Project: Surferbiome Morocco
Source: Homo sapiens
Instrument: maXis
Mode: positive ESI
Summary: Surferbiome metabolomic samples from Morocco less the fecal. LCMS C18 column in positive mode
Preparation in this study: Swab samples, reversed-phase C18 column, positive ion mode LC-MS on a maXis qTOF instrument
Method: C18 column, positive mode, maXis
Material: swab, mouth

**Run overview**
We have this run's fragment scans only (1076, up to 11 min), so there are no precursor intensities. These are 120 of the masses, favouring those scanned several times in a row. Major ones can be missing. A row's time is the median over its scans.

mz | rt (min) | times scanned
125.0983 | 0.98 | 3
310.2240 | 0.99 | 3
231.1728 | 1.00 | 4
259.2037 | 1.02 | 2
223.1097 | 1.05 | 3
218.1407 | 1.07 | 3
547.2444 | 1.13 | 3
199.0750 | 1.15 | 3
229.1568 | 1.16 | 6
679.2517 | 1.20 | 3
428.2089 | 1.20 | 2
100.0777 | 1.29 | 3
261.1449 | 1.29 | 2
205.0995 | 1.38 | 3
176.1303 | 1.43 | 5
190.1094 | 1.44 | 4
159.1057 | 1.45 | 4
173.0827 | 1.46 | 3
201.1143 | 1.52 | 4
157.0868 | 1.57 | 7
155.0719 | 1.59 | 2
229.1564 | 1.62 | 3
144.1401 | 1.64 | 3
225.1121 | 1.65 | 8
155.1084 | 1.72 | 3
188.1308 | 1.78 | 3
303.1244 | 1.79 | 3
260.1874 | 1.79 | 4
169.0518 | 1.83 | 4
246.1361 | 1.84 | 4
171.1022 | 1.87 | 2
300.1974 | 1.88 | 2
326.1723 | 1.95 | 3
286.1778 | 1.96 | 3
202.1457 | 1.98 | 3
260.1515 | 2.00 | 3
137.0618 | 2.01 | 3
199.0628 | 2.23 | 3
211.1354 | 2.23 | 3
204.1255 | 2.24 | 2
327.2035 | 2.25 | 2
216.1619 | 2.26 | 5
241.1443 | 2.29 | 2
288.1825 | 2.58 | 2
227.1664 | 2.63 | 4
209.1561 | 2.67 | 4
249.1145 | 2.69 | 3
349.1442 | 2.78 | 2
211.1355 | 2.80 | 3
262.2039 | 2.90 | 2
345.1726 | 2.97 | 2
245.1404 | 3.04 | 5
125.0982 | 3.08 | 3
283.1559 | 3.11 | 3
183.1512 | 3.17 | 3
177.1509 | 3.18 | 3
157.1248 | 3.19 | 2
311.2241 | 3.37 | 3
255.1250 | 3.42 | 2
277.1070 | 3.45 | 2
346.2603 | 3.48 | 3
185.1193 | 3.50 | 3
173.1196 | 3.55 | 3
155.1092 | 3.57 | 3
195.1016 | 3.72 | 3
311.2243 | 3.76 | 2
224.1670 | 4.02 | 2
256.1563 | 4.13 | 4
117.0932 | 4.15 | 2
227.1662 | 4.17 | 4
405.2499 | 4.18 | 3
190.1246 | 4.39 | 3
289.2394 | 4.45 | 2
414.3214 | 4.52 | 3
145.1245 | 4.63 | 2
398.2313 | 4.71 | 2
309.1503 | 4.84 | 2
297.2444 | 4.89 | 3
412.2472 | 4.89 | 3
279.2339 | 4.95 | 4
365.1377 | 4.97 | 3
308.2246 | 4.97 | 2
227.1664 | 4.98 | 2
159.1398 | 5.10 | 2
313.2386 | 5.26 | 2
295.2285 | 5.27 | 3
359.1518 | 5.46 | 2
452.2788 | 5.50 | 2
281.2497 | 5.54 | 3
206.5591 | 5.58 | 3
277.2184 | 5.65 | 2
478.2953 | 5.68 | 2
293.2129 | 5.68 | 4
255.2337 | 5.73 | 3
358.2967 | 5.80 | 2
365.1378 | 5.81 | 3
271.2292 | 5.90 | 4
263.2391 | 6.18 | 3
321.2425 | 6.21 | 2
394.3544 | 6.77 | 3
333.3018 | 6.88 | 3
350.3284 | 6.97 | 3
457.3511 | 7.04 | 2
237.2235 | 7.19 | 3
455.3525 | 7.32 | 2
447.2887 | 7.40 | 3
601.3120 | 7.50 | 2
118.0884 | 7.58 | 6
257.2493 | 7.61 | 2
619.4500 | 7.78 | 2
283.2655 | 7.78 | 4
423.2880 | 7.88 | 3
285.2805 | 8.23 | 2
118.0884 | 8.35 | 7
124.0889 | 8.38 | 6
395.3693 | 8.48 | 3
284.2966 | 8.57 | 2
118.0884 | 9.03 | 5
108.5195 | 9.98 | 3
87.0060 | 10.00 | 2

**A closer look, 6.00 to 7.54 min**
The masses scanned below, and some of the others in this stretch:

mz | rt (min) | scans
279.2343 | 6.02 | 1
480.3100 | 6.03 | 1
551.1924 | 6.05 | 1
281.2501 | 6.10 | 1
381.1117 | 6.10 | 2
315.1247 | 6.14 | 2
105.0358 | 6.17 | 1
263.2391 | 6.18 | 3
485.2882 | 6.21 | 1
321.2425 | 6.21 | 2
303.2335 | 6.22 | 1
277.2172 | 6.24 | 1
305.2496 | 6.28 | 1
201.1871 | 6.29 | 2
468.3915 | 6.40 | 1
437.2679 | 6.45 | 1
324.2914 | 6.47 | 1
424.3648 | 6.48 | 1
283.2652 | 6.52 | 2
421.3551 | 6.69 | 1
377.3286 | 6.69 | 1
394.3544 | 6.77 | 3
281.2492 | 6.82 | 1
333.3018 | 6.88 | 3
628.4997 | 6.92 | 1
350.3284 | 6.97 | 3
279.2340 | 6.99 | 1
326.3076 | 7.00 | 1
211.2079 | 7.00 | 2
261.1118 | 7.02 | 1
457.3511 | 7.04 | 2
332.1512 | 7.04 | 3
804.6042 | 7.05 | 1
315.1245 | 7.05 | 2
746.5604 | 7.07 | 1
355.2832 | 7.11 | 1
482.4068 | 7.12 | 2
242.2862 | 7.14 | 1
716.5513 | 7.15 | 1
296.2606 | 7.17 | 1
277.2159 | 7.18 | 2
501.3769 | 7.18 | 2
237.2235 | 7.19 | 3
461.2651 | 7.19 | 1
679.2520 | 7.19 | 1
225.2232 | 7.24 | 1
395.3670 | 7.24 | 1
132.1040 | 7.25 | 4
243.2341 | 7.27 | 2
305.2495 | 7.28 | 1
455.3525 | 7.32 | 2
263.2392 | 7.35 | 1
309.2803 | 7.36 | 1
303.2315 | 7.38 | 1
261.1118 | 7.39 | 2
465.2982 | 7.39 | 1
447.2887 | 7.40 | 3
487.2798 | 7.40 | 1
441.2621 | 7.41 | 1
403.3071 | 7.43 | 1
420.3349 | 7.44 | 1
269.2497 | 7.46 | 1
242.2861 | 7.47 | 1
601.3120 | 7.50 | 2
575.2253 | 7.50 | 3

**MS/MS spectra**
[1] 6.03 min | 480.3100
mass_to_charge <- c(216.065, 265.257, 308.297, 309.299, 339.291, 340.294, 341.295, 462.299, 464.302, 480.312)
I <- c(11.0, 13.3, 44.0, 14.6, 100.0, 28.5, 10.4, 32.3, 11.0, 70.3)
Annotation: Lipid: LPE 18:1 (C23H46NO7P, [M+H]+).
Peak formulas, by exact mass: m/z 216.065 C5H15NO6P+ | m/z 265.257 C18H33O+ | m/z 308.297 C20H38NO+ | m/z 339.291 C21H39O3+ | m/z 462.299 C23H45NO6P+

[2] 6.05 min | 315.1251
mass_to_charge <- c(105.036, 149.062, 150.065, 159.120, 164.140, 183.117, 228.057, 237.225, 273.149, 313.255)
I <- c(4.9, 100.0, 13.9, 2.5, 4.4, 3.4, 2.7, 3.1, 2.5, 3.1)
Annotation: Best ion formula, uncertain: C18H19O5+. Another ion of the same compound would help confirm this. Confidence 0.73.
Peak formulas, by exact mass: m/z 149.062 C9H9O2+

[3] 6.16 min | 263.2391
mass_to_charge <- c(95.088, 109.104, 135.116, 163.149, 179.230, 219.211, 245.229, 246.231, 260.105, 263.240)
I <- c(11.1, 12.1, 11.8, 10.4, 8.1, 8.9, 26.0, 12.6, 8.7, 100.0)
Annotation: Ion formula C18H31O+; adduct and structure open.

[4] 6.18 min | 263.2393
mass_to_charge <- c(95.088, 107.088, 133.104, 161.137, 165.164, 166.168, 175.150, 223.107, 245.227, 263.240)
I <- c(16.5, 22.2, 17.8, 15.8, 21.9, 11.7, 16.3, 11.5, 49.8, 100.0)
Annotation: Ion formula C18H31O+; adduct and structure open.

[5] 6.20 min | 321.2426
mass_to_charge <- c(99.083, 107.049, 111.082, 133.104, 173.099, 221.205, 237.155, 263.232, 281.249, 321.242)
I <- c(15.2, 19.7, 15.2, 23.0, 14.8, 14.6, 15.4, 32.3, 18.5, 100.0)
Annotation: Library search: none. No formula scored well. Small ions: 99.083 C6H11O+.

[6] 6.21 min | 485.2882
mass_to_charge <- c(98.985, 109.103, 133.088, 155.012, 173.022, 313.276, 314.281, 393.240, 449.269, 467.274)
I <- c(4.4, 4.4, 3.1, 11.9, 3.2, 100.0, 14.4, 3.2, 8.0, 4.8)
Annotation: Tentative: LPG 16:0 (C22H45O9P, [M+H]+). (lysophosphatidylglycerol).
Peak formulas, by exact mass: m/z 109.103 C8H13+ | m/z 155.012 C3H8O5P+ | m/z 173.022 C3H10O6P+ | m/z 313.276 C19H37O3+ | m/z 393.240 C19H38O6P+ | m/z 449.269 C22H42O7P+

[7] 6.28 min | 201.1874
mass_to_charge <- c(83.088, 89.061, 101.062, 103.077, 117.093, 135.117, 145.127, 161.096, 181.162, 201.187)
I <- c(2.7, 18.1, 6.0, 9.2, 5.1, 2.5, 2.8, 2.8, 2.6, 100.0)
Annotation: Best ion formula, uncertain: C12H25O2+. Confidence 0.66.
Chance of each structure for C12H24O2 [M+H]+: Dodecanoic acid, CCCCCCCCCCCC(=O)O 0.24 | Decyl acetate, CCCCCCCCCCOC(C)=O 0.03 | other 0.73
Peak formulas, by exact mass: m/z 103.077 C5H11O2+ | m/z 117.093 C6H13O2+ | m/z 135.117 C10H15+ | m/z 201.187 C12H25O2+ (precursor)

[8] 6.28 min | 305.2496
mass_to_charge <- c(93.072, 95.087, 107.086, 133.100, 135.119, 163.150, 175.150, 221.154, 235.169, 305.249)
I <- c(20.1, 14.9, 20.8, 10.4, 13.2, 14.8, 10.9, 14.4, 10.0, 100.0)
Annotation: Ion formula C20H33O2+; adduct and structure open. Confidence 1.00.
Peak formulas, by exact mass: m/z 93.072 C7H9+ | m/z 95.087 C7H11+ | m/z 107.086 C8H11+ | m/z 135.119 C10H15+ | m/z 163.150 C12H19+ | m/z 175.150 C13H19+ | m/z 221.154 C14H21O2+ | m/z 235.169 C15H23O2+ | m/z 305.249 C20H33O2+ (precursor)

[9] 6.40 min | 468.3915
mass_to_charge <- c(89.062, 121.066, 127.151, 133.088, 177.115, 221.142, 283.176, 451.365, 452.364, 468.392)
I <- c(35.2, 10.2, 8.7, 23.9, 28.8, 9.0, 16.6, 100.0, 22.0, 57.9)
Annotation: Ion formula C24H54NO7+; adduct and structure open. Confidence 0.97. Likely class: Organooxygen compounds.
Peak formulas, by exact mass: m/z 121.066 C8H9O+ | m/z 221.142 C10H21O5+ | m/z 283.176 C12H27O7+ | m/z 451.365 C24H51O7+ | m/z 452.364 C23H50NO7+ | m/z 468.392 C24H54NO7+ (precursor)

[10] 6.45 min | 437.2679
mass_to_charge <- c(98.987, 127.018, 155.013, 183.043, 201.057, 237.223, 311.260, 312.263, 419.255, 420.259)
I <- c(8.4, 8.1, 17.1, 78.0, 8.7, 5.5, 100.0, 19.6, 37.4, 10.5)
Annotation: Likely formula C21H41O7P ([M+H]+, ion C21H42O7P+). Confidence 0.94.
Chance of each structure for C21H41O7P [M+H]+: CCCCCCC=CCCCCCCCC(=O)OCC(O)COP(=O)(O)OCC (in silico) 0.19 | other 0.81
Peak formulas, by exact mass: m/z 98.987 H4O4P+ | m/z 183.043 C5H12O5P+ | m/z 237.223 C16H29O+ | m/z 311.260 C19H35O3+ | m/z 419.255 C21H40O6P+

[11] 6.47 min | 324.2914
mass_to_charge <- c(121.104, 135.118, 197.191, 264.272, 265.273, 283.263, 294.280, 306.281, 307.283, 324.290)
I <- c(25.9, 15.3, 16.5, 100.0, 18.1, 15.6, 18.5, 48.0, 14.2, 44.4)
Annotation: Ion formula C20H38NO2+; adduct and structure open. Confidence 0.97.
Peak formulas, by exact mass: m/z 121.104 C9H13+ | m/z 135.118 C10H15+ | m/z 197.191 C13H25O+ | m/z 264.272 C18H34N+ | m/z 283.263 C18H35O2+ | m/z 294.280 C19H36NO+ | m/z 306.281 C20H36NO+ | m/z 324.290 C20H38NO2+ (precursor)

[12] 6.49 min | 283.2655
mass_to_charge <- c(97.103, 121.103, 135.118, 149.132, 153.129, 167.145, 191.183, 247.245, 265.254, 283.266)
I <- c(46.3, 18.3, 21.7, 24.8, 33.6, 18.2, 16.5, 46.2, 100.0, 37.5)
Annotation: Ion formula C18H35O2+; adduct and structure open. Confidence 1.00.
Peak formulas, by exact mass: m/z 97.103 C7H13+ | m/z 121.103 C9H13+ | m/z 135.118 C10H15+ | m/z 149.132 C11H17+ | m/z 153.129 C10H17O+ | m/z 167.145 C11H19O+ | m/z 247.245 C18H31+ | m/z 265.254 C18H33O+ | m/z 283.266 C18H35O2+ (precursor)

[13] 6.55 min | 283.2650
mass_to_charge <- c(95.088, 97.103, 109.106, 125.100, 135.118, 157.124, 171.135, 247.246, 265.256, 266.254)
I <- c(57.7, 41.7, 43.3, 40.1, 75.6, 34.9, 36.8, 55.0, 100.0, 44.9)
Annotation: Probably FA 18:1, C18H34O2, as [M+H]+. Confidence 0.80.
Peak formulas, by exact mass: m/z 95.088 C7H11+ | m/z 97.103 C7H13+ | m/z 135.118 C10H15+ | m/z 157.124 C9H17O2+ | m/z 247.246 C18H31+ | m/z 265.256 C18H33O+

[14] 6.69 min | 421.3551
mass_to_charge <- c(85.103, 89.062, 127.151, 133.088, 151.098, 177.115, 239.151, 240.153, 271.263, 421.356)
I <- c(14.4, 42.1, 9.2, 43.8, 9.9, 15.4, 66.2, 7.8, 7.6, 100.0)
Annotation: Level 3: related to the [M+H]+ ion of Laureth-5, CCCCCCCCCCCCOCCOCCOCCOCCOCCO, with +CH2 (+14.0157 Da). (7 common, 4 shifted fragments) Formula C23H48O6, [M+H]+. The link is tentative.
Peak formulas, by exact mass: m/z 85.103 C6H13+ | m/z 127.151 C9H19+ | m/z 151.098 C6H15O4+ | m/z 239.151 C10H23O6+ | m/z 421.356 C23H49O6+ (precursor)

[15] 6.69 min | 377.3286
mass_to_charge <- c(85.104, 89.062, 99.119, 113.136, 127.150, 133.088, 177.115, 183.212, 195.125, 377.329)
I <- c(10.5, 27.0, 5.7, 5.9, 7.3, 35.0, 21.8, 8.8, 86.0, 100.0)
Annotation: Likely formula C21H44O5 ([M+H]+, ion C21H45O5+). Confidence 0.95. Likely class: Organooxygen compounds.
Chance of each structure for C21H44O5 [M+H]+: 2-[2-[2-(2-tridecoxyethoxy)ethoxy]ethoxy]ethanol, CCCCCCCCCCCCCOCCOCCOCCOCCO 0.43 | 2-[2-[2-[2-(11-methyldodecoxy)ethoxy]ethoxy]ethoxy]ethanol, CC(C)CCCCCCCCCCOCCOCCOCCOCCO 0.05 | other 0.52
Peak formulas, by exact mass: m/z 99.119 C7H15+ | m/z 127.150 C9H19+ | m/z 177.115 C8H17O4+ | m/z 183.212 C13H27+ | m/z 195.125 C8H19O5+ | m/z 377.329 C21H45O5+ (precursor)

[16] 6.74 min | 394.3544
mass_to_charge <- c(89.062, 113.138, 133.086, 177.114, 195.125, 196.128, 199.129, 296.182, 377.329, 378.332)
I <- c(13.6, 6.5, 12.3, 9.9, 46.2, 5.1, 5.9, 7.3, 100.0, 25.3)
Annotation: Comes out with scan 15, and the two masses fit one molecule, C21H44O5, as [M+H]+ there and [M+NH4]+ here. That would make the ion C21H48NO5+.
Chance of each structure for C21H44O5 [M+NH4]+: 2-[2-[2-(2-tridecoxyethoxy)ethoxy]ethoxy]ethanol, CCCCCCCCCCCCCOCCOCCOCCOCCO 0.24 | 2-[2-[2-[2-(11-methyldodecoxy)ethoxy]ethoxy]ethoxy]ethanol, CC(C)CCCCCCCCCCOCCOCCOCCOCCO 0.10 | CCCCCCCCCC(C)CCOCCOCCOCCOCCO (in silico) 0.03 | other 0.63
Peak formulas, by exact mass: m/z 195.125 C8H19O5+ | m/z 377.329 C21H45O5+

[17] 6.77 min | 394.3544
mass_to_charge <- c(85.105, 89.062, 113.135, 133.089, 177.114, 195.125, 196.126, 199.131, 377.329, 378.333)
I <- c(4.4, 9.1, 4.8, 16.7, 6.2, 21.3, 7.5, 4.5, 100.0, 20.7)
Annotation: Appears at about the same time as scan 15, and together they fit one molecule, C21H44O5, as [M+H]+ there and [M+NH4]+ here. That would make the ion C21H48NO5+.
Chance of each structure for C21H44O5 [M+NH4]+: 2-[2-[2-(2-tridecoxyethoxy)ethoxy]ethoxy]ethanol, CCCCCCCCCCCCCOCCOCCOCCOCCO 0.24 | 2-[2-[2-[2-(11-methyldodecoxy)ethoxy]ethoxy]ethoxy]ethanol, CC(C)CCCCCCCCCCOCCOCCOCCOCCO 0.10 | CCCCCCCCCC(C)CCOCCOCCOCCOCCO (in silico) 0.03 | other 0.63
Peak formulas, by exact mass: m/z 113.135 C8H17+ | m/z 195.125 C8H19O5+ | m/z 377.329 C21H45O5+

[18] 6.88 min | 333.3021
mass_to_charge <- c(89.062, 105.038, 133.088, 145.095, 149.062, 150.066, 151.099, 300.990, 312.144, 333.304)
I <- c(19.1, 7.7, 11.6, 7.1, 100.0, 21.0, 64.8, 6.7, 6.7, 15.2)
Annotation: Likely formula C19H40O4 ([M+H]+, ion C19H41O4+). Much of the strong signal is not assigned to this ion.

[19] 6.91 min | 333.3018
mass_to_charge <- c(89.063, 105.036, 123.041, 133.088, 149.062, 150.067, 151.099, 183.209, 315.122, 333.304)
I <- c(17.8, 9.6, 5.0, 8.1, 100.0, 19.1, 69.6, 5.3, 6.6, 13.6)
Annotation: Best ion formula, uncertain: C19H41O4+. A better scan would help confirm this. Much of the strong signal is not assigned to this ion.

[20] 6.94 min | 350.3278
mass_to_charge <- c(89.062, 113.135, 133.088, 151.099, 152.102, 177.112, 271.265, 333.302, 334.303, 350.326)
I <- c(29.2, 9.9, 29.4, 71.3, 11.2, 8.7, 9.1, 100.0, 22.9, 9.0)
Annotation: Likely formula C19H40O4 ([M+NH4]+, ion C19H44NO4+). Confidence 0.93. Likely class: Organooxygen compounds.
Chance of each structure for C19H40O4 [M+NH4]+: 2-[2-(2-tridecoxyethoxy)ethoxy]ethanol, CCCCCCCCCCCCCOCCOCCOCCO 0.50 | 2-[2-[2-(11-methyldodecoxy)ethoxy]ethoxy]ethanol, CC(C)CCCCCCCCCCOCCOCCOCCO 0.08 | other 0.42
Peak formulas, by exact mass: m/z 113.135 C8H17+ | m/z 151.099 C6H15O4+ | m/z 271.265 C17H35O2+ | m/z 333.302 C19H41O4+ | m/z 350.326 C19H44NO4+ (precursor)

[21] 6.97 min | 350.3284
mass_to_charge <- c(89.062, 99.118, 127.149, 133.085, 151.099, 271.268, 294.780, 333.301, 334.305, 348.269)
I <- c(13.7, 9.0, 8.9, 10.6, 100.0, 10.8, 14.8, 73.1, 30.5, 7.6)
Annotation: Likely formula C19H40O4 ([M+NH4]+, ion C19H44NO4+). Confidence 0.91.
Chance of each structure for C19H40O4 [M+NH4]+: 2-[2-(2-tridecoxyethoxy)ethoxy]ethanol, CCCCCCCCCCCCCOCCOCCOCCO 0.50 | 2-[2-[2-(11-methyldodecoxy)ethoxy]ethoxy]ethanol, CC(C)CCCCCCCCCCOCCOCCOCCO 0.08 | other 0.42
Peak formulas, by exact mass: m/z 99.118 C7H15+ | m/z 127.149 C9H19+ | m/z 151.099 C6H15O4+ | m/z 271.268 C17H35O2+ | m/z 333.301 C19H41O4+

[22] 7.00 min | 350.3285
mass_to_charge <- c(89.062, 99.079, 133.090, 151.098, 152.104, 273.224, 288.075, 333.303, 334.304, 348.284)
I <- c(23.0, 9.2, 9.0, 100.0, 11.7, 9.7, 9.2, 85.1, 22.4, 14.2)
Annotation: [M+NH4]+ of C19H40O4; a weak lead is 2-[2-(2-tridecoxyethoxy)ethoxy]ethanol, CCCCCCCCCCCCCOCCOCCOCCO or something close to it. Confidence 0.51.
Peak formulas, by exact mass: m/z 151.098 C6H15O4+ | m/z 333.303 C19H41O4+

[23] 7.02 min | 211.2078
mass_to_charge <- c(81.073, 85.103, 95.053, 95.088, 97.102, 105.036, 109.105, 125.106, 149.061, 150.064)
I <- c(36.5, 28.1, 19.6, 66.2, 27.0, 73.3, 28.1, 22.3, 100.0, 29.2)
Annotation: Ion formula C14H27O+; adduct and structure open. A better scan would help confirm this. Much of the strong signal is not assigned to this ion.

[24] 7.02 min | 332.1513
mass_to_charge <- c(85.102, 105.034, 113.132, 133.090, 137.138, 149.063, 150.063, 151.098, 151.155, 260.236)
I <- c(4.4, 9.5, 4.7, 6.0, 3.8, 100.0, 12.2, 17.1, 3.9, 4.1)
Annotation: Best ion formula, uncertain: C18H22NO5+. Confidence 0.81.
Peak formulas, by exact mass: m/z 85.102 C6H13+ | m/z 105.034 C7H5O+ | m/z 113.132 C8H17+ | m/z 149.063 C9H9O2+ | m/z 151.098 C6H15O4+

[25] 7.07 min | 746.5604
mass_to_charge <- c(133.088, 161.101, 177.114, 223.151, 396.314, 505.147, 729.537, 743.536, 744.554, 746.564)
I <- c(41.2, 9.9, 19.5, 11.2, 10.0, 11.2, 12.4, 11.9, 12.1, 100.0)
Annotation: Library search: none. No formula scored well. Mass differences fit NH3 to 729.537.

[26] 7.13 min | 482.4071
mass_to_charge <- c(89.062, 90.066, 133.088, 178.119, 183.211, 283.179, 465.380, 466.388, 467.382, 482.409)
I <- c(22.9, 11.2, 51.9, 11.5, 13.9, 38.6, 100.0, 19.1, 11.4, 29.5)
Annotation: Likely formula C25H52O7 ([M+NH4]+, ion C25H56NO7+). Confidence 0.83. Likely class: Organooxygen compounds. A better scan would help confirm this.
Chance of each structure for C25H52O7 [M+NH4]+: CCCCCCCCCCCCCOCCOCCOCCOCCOCCOCCO 0.27 | CC(C)CCCCCCCCCCOCCOCCOCCOCCOCCOCCO 0.12 | other 0.61
Peak formulas, by exact mass: m/z 183.211 C13H27+ | m/z 283.179 C12H27O7+ | m/z 465.380 C25H53O7+ | m/z 482.409 C25H56NO7+ (precursor)

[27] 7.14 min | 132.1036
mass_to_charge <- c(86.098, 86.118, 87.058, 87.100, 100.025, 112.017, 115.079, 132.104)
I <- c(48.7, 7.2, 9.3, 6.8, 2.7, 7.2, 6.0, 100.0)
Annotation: Likely formula C6H13NO2 ([M+H]+, ion C6H14NO2+). Confidence 0.97. Likely class: Carboxylic acids and derivatives.
Chance of each structure for C6H13NO2 [M+H]+: Leucine, CC(C)CC(N)C(=O)O 0.26 | Isoleucine, CCC(C)C(N)C(=O)O 0.03 | other 0.71
Peak formulas, by exact mass: m/z 86.098 C5H12N+ | m/z 132.104 C6H14NO2+ (precursor)

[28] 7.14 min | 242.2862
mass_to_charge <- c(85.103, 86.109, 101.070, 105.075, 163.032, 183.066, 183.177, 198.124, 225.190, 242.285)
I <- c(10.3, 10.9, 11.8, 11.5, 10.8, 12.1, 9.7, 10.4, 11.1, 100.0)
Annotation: Best ion formula, uncertain: C16H36N+.

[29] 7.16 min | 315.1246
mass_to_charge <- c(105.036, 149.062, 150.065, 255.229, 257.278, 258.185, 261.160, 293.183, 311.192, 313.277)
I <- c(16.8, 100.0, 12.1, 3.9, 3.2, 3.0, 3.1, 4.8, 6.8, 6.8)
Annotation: [M+H]+ of C18H18O5, probably Diethylene glycol dibenzoate, O=C(OCCOCCOC(=O)c1ccccc1)c1ccccc1. A better scan would help confirm this. Confidence 0.77.
Chance of each structure for C18H18O5 [M+H]+: Diethylene glycol dibenzoate, O=C(OCCOCCOC(=O)c1ccccc1)c1ccccc1 0.77 | other 0.23
Peak formulas, by exact mass: m/z 105.036 C7H5O+ benzoyl | m/z 149.062 C9H9O2+

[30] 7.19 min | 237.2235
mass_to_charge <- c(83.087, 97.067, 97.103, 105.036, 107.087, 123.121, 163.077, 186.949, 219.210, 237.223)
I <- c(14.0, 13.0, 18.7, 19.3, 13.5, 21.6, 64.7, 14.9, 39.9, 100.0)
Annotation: Ion formula C16H29O+; adduct and structure open.

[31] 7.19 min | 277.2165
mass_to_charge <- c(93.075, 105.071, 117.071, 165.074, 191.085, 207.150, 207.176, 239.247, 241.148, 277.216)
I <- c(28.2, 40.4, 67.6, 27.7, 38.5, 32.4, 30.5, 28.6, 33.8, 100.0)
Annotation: Ion formula C16H30NaO2+; adduct and structure open. Another ion of the same compound would help confirm this. Much of the strong signal is not assigned to this ion.

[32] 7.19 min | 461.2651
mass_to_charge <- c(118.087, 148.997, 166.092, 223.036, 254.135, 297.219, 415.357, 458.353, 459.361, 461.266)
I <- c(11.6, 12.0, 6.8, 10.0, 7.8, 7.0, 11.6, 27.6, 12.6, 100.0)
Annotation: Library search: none. No formula scored well. Small ions: 118.087 C5H12NO2+.

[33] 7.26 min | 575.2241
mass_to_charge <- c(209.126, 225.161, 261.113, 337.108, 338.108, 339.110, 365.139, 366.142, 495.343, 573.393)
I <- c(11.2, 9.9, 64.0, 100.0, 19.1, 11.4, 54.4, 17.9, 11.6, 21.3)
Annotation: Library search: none. No formula scored well.

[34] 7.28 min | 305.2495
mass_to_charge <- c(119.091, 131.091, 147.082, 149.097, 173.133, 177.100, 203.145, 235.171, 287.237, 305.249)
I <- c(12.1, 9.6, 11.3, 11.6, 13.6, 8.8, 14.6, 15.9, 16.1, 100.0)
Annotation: Ion formula C20H33O2+; adduct and structure open. Confidence 0.98.
Peak formulas, by exact mass: m/z 147.082 C10H11O+ | m/z 149.097 C10H13O+ | m/z 173.133 C13H17+ | m/z 203.145 C14H19O+ | m/z 235.171 C15H23O2+ | m/z 287.237 C20H31O+ | m/z 305.249 C20H33O2+ (precursor)

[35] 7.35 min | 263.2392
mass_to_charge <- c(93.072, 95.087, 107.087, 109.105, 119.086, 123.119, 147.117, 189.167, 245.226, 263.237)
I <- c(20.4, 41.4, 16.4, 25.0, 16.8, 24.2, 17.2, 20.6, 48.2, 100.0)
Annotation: Ion formula C18H31O+; adduct and structure open. Confidence 0.99.
Peak formulas, by exact mass: m/z 93.072 C7H9+ | m/z 95.087 C7H11+ | m/z 107.087 C8H11+ | m/z 119.086 C9H11+ | m/z 123.119 C9H15+ | m/z 147.117 C11H15+ | m/z 189.167 C14H21+ | m/z 245.226 C18H29+ | m/z 263.237 C18H31O+ (precursor)

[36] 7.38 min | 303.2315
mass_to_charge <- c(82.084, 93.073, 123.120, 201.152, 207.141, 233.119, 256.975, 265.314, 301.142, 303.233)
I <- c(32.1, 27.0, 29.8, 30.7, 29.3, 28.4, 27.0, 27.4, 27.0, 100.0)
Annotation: Ion formula C18H32NaO2+; adduct and structure open. Another ion of the same compound would help confirm this. Much of the strong signal is not assigned to this ion.

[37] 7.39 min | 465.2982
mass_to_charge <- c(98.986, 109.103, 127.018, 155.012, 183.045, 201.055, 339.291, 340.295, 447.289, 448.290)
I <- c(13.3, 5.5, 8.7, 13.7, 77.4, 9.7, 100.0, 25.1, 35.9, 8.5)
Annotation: Likely formula C23H45O7P ([M+H]+, ion C23H46O7P+). Confidence 0.95. Likely class: Glycerophospholipids.
Chance of each structure for C23H45O7P [M+H]+: CCCCCCCCC=CCCCCCCCC(=O)OCC(O)COP(=O)(O)OCC 0.48 | CCCCCCCCC=CCCCCCCCC(=O)OCC(O)COP(=O)(OC)OC 0.19 | other 0.33
Peak formulas, by exact mass: m/z 98.986 H4O4P+ | m/z 109.103 C8H13+ | m/z 339.291 C21H39O3+ | m/z 447.289 C23H44O6P+

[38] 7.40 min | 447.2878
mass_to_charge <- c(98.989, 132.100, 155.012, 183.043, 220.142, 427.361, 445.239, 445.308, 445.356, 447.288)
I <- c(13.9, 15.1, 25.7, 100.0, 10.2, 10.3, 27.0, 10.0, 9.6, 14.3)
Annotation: Appears at about the same time as scan 37, and the two masses fit one molecule, C23H45O7P, as [M+H]+ there and [M+H-H2O]+ here. That would make the ion C23H44O6P+.
Peak formulas, by exact mass: m/z 155.012 C3H8O5P+ | m/z 183.043 C5H12O5P+ | m/z 447.288 C23H44O6P+ (precursor)

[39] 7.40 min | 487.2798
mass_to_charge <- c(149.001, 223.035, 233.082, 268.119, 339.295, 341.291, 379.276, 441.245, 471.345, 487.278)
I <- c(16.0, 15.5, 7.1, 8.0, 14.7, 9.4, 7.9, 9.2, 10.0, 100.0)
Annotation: Appears at about the same time as scan 37, and together they fit one molecule, C23H45O7P, as [M+H]+ there and [M+Na]+ here. That would make the ion C23H45NaO7P+.

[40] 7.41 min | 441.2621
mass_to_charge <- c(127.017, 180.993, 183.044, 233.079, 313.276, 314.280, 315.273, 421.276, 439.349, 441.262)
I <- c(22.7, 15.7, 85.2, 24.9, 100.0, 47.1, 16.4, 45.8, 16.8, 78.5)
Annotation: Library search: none. No formula scored well.

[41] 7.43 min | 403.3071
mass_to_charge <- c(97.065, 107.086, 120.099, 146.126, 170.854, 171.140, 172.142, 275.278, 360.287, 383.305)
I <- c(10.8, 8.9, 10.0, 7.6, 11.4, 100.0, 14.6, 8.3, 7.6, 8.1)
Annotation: Likely Triethylene glycol bis(2-ethylhexanoate), CCCCC(CC)C(=O)OCCOCCOCCOC(=O)C(CC)CCCC or a close isomer (C22H42O6, [M+H]+). Confidence 0.74.
Chance of each structure for C22H42O6 [M+H]+: Triethylene glycol bis(2-ethylhexanoate), CCCCC(CC)C(=O)OCCOCCOCCOC(=O)C(CC)CCCC 0.43 | 2-[2-(2-octanoyloxyethoxy)ethoxy]ethyl octanoate, CCCCCCCC(=O)OCCOCCOCCOC(=O)CCCCCCC 0.08 | 2-[2-[2-(2-ethylhexanoyloxy)ethoxy]ethoxy]ethyl octanoate, CCCCCCCC(=O)OCCOCCOCCOC(=O)C(CC)CCCC 0.05 | other 0.44
Peak formulas, by exact mass: m/z 97.065 C6H9O+ | m/z 107.086 C8H11+ | m/z 171.140 C10H19O2+ | m/z 275.278 C20H35+

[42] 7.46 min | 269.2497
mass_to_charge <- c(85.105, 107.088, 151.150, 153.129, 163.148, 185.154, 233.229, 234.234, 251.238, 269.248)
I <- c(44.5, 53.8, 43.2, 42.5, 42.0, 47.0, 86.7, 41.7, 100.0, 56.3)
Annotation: Tentatively the lipid FA 17:1 (C17H32O2, [M+H]+). Confidence 0.57.
Peak formulas, by exact mass: m/z 107.088 C8H11+ | m/z 151.150 C11H19+ | m/z 153.129 C10H17O+ | m/z 185.154 C11H21O2+ | m/z 233.229 C17H29+ | m/z 251.238 C17H31O+ | m/z 269.248 C17H33O2+ (precursor)

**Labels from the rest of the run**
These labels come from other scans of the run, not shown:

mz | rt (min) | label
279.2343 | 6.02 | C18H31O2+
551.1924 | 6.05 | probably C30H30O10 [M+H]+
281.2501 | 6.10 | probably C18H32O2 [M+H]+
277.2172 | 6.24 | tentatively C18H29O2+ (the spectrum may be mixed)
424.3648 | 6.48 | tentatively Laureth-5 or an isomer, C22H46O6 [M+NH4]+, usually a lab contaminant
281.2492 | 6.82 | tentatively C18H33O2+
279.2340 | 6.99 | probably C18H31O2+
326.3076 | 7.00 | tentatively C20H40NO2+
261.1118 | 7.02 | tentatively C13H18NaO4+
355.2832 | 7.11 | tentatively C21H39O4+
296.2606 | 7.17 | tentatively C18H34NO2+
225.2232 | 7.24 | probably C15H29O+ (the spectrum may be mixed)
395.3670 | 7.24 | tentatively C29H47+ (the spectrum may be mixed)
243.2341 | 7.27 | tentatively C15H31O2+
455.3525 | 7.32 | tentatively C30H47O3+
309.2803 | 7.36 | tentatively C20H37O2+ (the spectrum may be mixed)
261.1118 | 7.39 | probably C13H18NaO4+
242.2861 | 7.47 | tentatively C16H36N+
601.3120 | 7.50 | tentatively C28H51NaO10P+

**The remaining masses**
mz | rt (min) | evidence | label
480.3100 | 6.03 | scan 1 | LPE 18:1, C23H46NO7P [M+H]+
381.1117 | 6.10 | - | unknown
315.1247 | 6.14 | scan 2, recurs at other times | tentatively C18H19O5+ (perhaps background, or a peak's tail)
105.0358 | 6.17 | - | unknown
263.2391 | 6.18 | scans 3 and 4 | probably C18H31O+
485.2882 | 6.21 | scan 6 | tentatively LPG 16:0 or an isomer, C22H45O9P [M+H]+
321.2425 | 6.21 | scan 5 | unknown
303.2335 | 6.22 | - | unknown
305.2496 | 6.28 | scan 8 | C20H33O2+
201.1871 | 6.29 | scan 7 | tentatively C12H25O2+
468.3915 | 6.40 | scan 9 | C24H54NO7+
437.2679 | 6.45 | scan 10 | probably C21H41O7P [M+H]+
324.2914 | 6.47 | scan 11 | C20H38NO2+
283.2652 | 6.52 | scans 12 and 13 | likely FA 18:1, C18H34O2 [M+H]+
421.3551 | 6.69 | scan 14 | probably C23H48O6 [M+H]+
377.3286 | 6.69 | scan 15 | probably C21H44O5 [M+H]+
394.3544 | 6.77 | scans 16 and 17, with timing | probably [M+NH4]+ of the molecule that gives 377.3286 (C21H44O5)
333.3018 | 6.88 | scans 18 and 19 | probably C19H40O4 [M+H]+ (the spectrum may be mixed)
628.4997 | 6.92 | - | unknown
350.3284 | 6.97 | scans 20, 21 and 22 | tentatively 2-[2-(2-tridecoxyethoxy)ethoxy]ethanol or an isomer, C19H40O4 [M+NH4]+, usually a lab contaminant
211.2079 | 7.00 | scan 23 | probably C14H27O+ (the spectrum may be mixed)
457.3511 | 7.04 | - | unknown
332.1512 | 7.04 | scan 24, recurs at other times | tentatively C18H22NO5+ (perhaps background, or a peak's tail)
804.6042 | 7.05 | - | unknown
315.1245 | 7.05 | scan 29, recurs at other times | likely Diethylene glycol dibenzoate, C18H18O5 [M+H]+, usually a lab contaminant (perhaps background, or a peak's tail)
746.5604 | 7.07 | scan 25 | unknown
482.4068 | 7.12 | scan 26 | probably C25H52O7 [M+NH4]+
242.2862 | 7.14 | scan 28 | tentatively C16H36N+
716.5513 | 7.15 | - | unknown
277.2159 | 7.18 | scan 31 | probably C16H30NaO2+ (the spectrum may be mixed)
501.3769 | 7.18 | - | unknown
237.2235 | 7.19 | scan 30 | probably C16H29O+
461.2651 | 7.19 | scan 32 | unknown
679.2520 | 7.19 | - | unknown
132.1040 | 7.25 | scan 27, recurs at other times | probably C6H13NO2 [M+H]+ (perhaps background, or a peak's tail)
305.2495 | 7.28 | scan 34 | C20H33O2+
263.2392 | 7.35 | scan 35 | C18H31O+
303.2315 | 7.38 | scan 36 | probably C18H32NaO2+ (the spectrum may be mixed)
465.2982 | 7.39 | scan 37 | probably C23H45O7P [M+H]+
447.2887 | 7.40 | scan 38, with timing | probably [M+H-H2O]+ of the molecule that gives 465.2982 (C23H45O7P)
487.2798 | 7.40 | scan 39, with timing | probably [M+Na]+ of the molecule that gives 465.2982 (C23H45O7P)
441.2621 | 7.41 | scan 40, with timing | probably [M+K]+ of the molecule that gives 403.3071 (likely Triethylene glycol bis(2-ethylhexanoate) or an isomer), usually a lab contaminant
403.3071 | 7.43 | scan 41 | likely Triethylene glycol bis(2-ethylhexanoate) or an isomer, C22H42O6 [M+H]+, usually a lab contaminant
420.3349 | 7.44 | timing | probably [M+NH4]+ of the molecule that gives 403.3071 (likely Triethylene glycol bis(2-ethylhexanoate) or an isomer), usually a lab contaminant
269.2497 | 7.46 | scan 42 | tentatively FA 17:1, C17H32O2 [M+H]+
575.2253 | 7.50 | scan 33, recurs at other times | unknown (perhaps background, or a peak's tail)

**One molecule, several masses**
- At 6.69 min, 2 masses probably come from one molecule, C21H44O5: 377.3286 [M+H]+ and 394.3544 [M+NH4]+.
- At 7.39 min, 3 masses probably come from one molecule, C23H45O7P: 465.2982 [M+H]+, 487.2798 [M+Na]+ and 447.2887 [M+H-H2O]+.
- At 7.43 min, 3 masses probably come from one molecule, likely Triethylene glycol bis(2-ethylhexanoate) or an isomer (C22H42O6), usually a lab contaminant: 403.3071 [M+H]+, 420.3349 [M+NH4]+ and 441.2621 [M+K]+.